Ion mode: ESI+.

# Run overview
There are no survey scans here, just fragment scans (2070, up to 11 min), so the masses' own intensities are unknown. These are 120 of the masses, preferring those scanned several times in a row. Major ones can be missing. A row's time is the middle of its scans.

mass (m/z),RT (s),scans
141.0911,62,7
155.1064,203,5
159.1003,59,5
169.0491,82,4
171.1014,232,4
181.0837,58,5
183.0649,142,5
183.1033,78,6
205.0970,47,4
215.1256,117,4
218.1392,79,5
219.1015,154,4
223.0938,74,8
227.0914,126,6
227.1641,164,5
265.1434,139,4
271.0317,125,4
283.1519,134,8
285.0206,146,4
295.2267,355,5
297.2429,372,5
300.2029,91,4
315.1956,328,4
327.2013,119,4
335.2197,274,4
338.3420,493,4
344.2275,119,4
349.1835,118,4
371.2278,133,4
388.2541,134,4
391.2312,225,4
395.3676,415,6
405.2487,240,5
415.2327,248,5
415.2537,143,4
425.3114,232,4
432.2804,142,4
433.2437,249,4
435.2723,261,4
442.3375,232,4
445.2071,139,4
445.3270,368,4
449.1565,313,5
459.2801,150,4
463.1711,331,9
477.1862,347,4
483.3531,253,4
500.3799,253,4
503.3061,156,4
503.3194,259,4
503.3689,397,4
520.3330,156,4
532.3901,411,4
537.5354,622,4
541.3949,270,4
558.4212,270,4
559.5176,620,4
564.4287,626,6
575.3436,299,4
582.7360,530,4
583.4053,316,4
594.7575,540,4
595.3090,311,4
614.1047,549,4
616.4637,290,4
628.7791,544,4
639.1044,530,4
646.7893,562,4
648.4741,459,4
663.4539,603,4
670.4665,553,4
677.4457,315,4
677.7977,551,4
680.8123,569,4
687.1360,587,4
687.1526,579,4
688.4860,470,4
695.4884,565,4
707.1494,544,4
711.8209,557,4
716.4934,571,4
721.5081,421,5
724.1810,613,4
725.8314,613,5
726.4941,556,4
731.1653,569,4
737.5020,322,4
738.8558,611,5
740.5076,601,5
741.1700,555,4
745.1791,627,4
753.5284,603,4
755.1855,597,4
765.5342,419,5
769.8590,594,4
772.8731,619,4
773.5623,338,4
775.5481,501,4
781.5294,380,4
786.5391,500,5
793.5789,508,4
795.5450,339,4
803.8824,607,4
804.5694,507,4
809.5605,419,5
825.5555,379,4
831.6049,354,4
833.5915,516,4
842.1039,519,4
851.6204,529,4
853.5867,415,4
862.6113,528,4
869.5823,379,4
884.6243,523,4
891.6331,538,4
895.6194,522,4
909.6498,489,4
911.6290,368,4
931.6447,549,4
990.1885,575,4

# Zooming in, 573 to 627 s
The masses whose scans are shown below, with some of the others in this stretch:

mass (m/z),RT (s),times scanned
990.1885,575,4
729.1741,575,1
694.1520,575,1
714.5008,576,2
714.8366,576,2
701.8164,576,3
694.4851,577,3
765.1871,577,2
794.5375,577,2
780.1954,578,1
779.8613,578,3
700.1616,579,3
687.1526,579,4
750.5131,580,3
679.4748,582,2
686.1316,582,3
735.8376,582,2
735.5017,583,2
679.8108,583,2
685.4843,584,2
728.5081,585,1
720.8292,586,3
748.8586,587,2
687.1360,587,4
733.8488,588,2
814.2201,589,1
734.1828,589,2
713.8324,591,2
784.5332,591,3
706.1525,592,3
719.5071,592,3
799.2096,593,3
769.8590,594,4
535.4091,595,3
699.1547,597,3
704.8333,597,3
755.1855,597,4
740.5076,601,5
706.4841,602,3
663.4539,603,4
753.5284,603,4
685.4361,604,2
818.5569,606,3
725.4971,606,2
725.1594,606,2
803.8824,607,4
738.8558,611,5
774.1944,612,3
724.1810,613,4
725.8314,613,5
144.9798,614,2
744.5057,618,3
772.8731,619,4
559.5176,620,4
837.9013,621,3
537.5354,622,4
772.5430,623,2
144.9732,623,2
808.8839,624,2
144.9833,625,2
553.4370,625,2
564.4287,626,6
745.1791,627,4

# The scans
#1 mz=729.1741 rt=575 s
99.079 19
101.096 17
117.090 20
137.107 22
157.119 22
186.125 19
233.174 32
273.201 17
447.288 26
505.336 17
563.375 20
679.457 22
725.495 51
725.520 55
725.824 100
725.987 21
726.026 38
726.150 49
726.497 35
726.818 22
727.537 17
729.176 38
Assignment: Small ions: 137.107 C8H13N2+, 101.096 C6H13O+. No confident formula. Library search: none.

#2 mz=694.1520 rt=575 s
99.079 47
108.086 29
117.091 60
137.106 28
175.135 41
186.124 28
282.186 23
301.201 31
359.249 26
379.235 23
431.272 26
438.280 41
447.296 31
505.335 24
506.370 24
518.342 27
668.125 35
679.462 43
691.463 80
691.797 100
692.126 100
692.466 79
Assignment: Small ions: 117.091 C6H13O2+. No confident formula. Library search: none.

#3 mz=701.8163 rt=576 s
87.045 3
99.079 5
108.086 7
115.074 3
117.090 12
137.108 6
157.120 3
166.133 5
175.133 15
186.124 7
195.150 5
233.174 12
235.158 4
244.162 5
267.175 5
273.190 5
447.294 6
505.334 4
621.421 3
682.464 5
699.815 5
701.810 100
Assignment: Small ions: 166.133 C9H16N3+, 137.108 C8H13N2+. No confident formula. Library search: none.

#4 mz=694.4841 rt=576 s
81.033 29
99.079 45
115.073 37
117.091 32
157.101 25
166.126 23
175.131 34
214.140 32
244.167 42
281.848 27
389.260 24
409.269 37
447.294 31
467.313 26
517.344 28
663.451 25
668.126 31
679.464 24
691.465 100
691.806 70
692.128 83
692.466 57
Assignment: Small ions: 157.101 C12H13+, 117.091 C6H13O2+. No confident formula. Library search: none.

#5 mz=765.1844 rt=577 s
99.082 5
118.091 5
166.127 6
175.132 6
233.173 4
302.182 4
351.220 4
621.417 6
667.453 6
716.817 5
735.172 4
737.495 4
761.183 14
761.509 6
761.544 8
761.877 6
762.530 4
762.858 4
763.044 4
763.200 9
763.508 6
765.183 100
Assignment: Neutral losses: CH2O to 735.172. Fragments: 735.172 C31H36NaO19+, 233.173 C12H25O4+, 175.132 C9H19O3+. Tentative composition C32H38NaO20+.

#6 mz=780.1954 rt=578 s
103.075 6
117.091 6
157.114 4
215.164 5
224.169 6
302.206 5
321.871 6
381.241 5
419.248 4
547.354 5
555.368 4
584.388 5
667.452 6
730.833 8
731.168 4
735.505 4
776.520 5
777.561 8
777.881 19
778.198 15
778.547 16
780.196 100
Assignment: Small ions: 117.091 C6H13O2+, 103.075 C5H11O2+. No confident formula. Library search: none.

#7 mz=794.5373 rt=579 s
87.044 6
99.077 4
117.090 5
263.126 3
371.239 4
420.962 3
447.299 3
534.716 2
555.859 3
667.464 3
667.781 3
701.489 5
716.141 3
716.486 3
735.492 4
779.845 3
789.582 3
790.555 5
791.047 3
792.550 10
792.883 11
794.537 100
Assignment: Neutral losses: C6H6 to 716.486. Small ions: 87.044 C4H7O2+. No confident formula. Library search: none.

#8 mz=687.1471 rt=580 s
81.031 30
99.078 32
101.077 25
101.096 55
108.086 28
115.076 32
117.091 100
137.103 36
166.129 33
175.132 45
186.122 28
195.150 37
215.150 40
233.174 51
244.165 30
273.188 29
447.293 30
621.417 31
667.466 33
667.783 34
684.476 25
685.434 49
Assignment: Small ions: 117.091 C6H13O2+, 115.076 C6H11O2+, 101.096 C6H13O+. No confident formula. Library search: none.

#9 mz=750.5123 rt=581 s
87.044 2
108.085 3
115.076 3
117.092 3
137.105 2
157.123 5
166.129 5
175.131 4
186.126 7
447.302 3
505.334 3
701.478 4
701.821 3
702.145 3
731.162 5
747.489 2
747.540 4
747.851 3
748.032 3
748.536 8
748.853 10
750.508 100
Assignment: Small ions: 157.123 C9H17O2+, 87.044 C4H7O2+. No confident formula. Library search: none.

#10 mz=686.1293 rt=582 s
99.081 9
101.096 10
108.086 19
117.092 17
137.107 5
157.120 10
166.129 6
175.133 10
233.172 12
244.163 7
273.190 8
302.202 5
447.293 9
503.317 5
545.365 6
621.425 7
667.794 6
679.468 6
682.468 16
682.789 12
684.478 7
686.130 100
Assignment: Small ions: 137.107 C8H13N2+, 101.096 C6H13O+. No confident formula. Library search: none.

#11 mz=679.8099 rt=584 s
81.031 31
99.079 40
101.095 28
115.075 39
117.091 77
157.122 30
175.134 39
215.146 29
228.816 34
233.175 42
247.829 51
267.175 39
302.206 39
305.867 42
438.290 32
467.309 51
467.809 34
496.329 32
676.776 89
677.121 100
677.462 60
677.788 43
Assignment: Small ions: 117.091 C6H13O2+, 115.075 C6H11O2+. No confident formula. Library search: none.

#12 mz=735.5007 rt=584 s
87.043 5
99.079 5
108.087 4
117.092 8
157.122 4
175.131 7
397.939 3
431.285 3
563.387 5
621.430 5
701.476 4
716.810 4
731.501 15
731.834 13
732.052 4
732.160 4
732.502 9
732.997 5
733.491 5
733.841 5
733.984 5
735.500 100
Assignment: Tentative composition C42H71O10+. A better scan would help confirm this.

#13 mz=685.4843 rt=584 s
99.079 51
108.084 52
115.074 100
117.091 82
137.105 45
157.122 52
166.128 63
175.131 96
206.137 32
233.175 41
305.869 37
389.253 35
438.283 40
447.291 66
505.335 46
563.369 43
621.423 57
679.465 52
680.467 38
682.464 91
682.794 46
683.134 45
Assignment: Small ions: 157.122 C9H17O2+, 117.091 C6H13O2+. No confident formula. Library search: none.

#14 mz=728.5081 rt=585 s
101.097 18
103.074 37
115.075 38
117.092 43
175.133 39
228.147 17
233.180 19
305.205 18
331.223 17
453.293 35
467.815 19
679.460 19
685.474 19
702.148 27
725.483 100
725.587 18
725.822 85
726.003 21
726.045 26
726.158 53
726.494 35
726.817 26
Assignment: Small ions: 115.075 C6H11O2+. No confident formula. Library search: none.

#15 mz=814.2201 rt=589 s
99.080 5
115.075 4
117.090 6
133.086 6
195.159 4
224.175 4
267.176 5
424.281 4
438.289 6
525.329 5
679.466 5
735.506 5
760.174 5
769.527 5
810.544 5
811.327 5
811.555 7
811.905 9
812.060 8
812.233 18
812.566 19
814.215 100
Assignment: Small ions: 133.086 C6H13O3+, 117.090 C6H13O2+, 99.080 C6H11O+. Often a marker: 133.086 (polyethylene glycol unit); isomers are possible. No confident formula. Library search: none.

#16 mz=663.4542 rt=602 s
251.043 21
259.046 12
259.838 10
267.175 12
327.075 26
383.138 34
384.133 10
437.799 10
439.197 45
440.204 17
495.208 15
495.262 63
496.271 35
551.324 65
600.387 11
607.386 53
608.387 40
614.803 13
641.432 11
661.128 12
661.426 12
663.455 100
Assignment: Composition C42H64O4P+; not identified further.

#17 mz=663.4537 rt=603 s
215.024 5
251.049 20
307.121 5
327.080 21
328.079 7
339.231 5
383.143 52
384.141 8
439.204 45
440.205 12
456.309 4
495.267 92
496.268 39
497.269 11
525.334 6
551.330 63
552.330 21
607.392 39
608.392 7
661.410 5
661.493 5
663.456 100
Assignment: Composition C42H64O4P+; not identified further. A better scan would help confirm this.

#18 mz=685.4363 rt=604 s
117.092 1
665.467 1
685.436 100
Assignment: Composition C42H63NaO4P+; not identified further. Another ion of the same compound would help confirm this.

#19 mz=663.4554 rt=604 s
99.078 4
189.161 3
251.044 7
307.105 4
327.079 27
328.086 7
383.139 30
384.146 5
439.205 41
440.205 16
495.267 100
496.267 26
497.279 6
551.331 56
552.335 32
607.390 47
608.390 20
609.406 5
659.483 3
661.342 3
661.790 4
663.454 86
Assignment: Neutral losses: C4H8 to 607.390. Peaks explained: 607.390 C38H56O4P+, 497.279 C30H42O4P+, 383.139 C22H24O4P+. [M+H]+ of C42H63O4P, probably Tris(2,4-di-tert-butylphenyl)phosphate, CC(C)(C)c1ccc(OP(=O)(Oc2ccc(C(C)(C)C)cc2C(C)(C)C)Oc2ccc(C(C)(C)C)cc2C(C)(C)C)c(C(C)(C)C)c1.

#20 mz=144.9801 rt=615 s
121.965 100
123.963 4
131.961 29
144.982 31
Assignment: Reads as inorganic or metal-containing ion.

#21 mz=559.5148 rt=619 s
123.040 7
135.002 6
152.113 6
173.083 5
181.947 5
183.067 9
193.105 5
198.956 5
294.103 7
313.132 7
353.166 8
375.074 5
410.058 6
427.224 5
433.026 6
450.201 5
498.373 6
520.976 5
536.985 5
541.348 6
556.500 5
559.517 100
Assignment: Tentative composition C34H68N2NaO2+. Another ion of the same compound would help confirm this.

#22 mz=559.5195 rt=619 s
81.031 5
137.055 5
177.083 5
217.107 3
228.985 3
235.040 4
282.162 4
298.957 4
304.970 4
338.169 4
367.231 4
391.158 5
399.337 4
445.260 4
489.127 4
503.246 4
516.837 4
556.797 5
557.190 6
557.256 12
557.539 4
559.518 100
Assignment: Tentative composition C34H68N2NaO2+. Another ion of the same compound would help confirm this.

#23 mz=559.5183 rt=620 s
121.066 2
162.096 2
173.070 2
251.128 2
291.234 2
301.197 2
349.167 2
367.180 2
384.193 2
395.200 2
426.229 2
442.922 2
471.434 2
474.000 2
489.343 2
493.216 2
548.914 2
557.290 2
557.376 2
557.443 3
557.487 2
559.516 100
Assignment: Tentative composition C34H68N2NaO2+. Another ion of the same compound would help confirm this.

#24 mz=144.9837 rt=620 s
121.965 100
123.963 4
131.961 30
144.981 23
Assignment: Tentative composition C5H2N2NaS+. A better scan would help confirm this. Much of the strong signal is not assigned to this ion.

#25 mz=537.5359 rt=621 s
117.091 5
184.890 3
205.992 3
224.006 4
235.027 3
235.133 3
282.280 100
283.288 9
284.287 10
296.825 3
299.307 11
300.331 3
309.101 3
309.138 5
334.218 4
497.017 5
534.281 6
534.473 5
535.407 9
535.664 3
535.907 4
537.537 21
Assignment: Tentative composition C34H69N2O2+.

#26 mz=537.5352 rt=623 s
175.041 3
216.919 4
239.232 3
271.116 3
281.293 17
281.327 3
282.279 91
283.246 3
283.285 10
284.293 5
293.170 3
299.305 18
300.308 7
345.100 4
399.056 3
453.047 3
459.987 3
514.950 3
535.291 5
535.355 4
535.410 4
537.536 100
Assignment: [M+H]+ of C34H68N2O2; a weak lead is N-[2-(hexadecanoylamino)ethyl]hexadecanamide, CCCCCCCCCCCCCCCC(=O)NCCNC(=O)CCCCCCCCCCCCCCC or something close to it. A better scan would help confirm this.

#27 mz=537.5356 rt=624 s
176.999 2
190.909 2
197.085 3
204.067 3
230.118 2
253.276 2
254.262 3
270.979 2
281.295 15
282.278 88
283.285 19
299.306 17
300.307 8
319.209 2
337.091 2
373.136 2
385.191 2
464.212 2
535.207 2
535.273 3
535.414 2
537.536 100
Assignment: [M+H]+ of C34H68N2O2; a weak lead is N-[2-(hexadecanoylamino)ethyl]hexadecanamide, CCCCCCCCCCCCCCCC(=O)NCCNC(=O)CCCCCCCCCCCCCCC or something close to it. A better scan would help confirm this.

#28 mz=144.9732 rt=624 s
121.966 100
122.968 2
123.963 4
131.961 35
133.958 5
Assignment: Reads as inorganic or metal-containing ion.

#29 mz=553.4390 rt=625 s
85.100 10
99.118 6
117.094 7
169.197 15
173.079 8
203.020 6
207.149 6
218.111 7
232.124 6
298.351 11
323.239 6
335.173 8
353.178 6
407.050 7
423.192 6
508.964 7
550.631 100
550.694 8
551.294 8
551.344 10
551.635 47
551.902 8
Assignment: Small ions: 85.100 C6H13+. No confident formula. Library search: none.

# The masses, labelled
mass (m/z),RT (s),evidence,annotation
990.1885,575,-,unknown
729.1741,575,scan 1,unknown
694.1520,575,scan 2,unknown
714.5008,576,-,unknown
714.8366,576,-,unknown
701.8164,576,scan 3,unknown
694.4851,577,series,"probably a PEG-type polymer or detergent, one of a series 44.026 Da apart in neutral mass"
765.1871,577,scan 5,"tentatively C32H38NaO20+, in a PEG-type series, so probably a contaminant"
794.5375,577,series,"probably a PEG-type polymer or detergent, one of a series 44.026 Da apart in neutral mass"
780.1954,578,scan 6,unknown
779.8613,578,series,"probably a PEG-type polymer or detergent, one of a series 44.026 Da apart in neutral mass"
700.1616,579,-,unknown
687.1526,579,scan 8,unknown
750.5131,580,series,"probably a PEG-type polymer or detergent, one of a series 44.026 Da apart in neutral mass"
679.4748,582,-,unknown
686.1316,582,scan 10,unknown
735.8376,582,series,"probably a PEG-type polymer or detergent, one of a series 44.026 Da apart in neutral mass"
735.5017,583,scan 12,"tentatively C42H71O10+, in a PEG-type series, so probably a contaminant"
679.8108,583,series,"probably a PEG-type polymer or detergent, one of a series 44.026 Da apart in neutral mass"
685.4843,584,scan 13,unknown
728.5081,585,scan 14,unknown
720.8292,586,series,"probably a PEG-type polymer or detergent, one of a series 44.026 Da apart in neutral mass"
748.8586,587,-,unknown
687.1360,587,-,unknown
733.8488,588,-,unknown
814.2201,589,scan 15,unknown
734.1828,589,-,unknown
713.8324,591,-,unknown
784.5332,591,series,"probably a PEG-type polymer or detergent, one of a series 44.026 Da apart in neutral mass"
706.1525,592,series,"probably a PEG-type polymer or detergent, one of a series 44.026 Da apart in neutral mass"
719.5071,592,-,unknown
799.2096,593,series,"probably a PEG-type polymer or detergent, one of a series 44.026 Da apart in neutral mass"
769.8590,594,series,"probably a PEG-type polymer or detergent, one of a series 44.026 Da apart in neutral mass"
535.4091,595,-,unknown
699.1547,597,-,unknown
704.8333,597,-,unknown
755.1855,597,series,"probably a PEG-type polymer or detergent, one of a series 44.026 Da apart in neutral mass"
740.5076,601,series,"probably a PEG-type polymer or detergent, one of a series 44.026 Da apart in neutral mass"
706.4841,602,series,"probably a PEG-type polymer or detergent, one of a series 44.026 Da apart in neutral mass"
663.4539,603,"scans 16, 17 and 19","likely Tris(2,4-di-tert-butylphenyl)phosphate, C42H63O4P [M+H]+, usually a lab contaminant"
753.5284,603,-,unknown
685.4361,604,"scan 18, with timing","probably [M+Na]+ of the molecule that gives 663.4539 (likely Tris(2,4-di-tert-butylphenyl)phosphate), usually a lab contaminant"
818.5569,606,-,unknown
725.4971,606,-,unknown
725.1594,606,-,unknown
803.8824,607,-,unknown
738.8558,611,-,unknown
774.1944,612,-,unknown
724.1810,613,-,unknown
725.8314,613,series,"probably a PEG-type polymer or detergent, one of a series 44.026 Da apart in neutral mass"
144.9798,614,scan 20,probably an inorganic or metal-containing ion
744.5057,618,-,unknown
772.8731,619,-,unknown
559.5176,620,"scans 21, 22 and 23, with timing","probably [M+Na]+ of the molecule that gives 537.5354 (tentatively N-[2-(hexadecanoylamino)ethyl]hexadecanamide or an isomer), usually a lab contaminant"
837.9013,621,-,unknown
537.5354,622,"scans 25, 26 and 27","tentatively N-[2-(hexadecanoylamino)ethyl]hexadecanamide or an isomer, C34H68N2O2 [M+H]+, usually a lab contaminant"
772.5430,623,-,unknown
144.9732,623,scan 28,probably an inorganic or metal-containing ion
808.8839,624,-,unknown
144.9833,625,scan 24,tentatively C5H2N2NaS+ (the spectrum may be mixed)
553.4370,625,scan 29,unknown
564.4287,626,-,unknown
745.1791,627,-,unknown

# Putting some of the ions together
- At 603 s, 2 masses probably come from one molecule, likely Tris(2,4-di-tert-butylphenyl)phosphate (C42H63O4P), usually a lab contaminant: 663.4539 [M+H]+ and 685.4361 [M+Na]+.
- At 622 s, 2 masses probably come from one molecule, tentatively N-[2-(hexadecanoylamino)ethyl]hexadecanamide or an isomer (C34H68N2O2), usually a lab contaminant: 537.5354 [M+H]+ and 559.5176 [M+Na]+.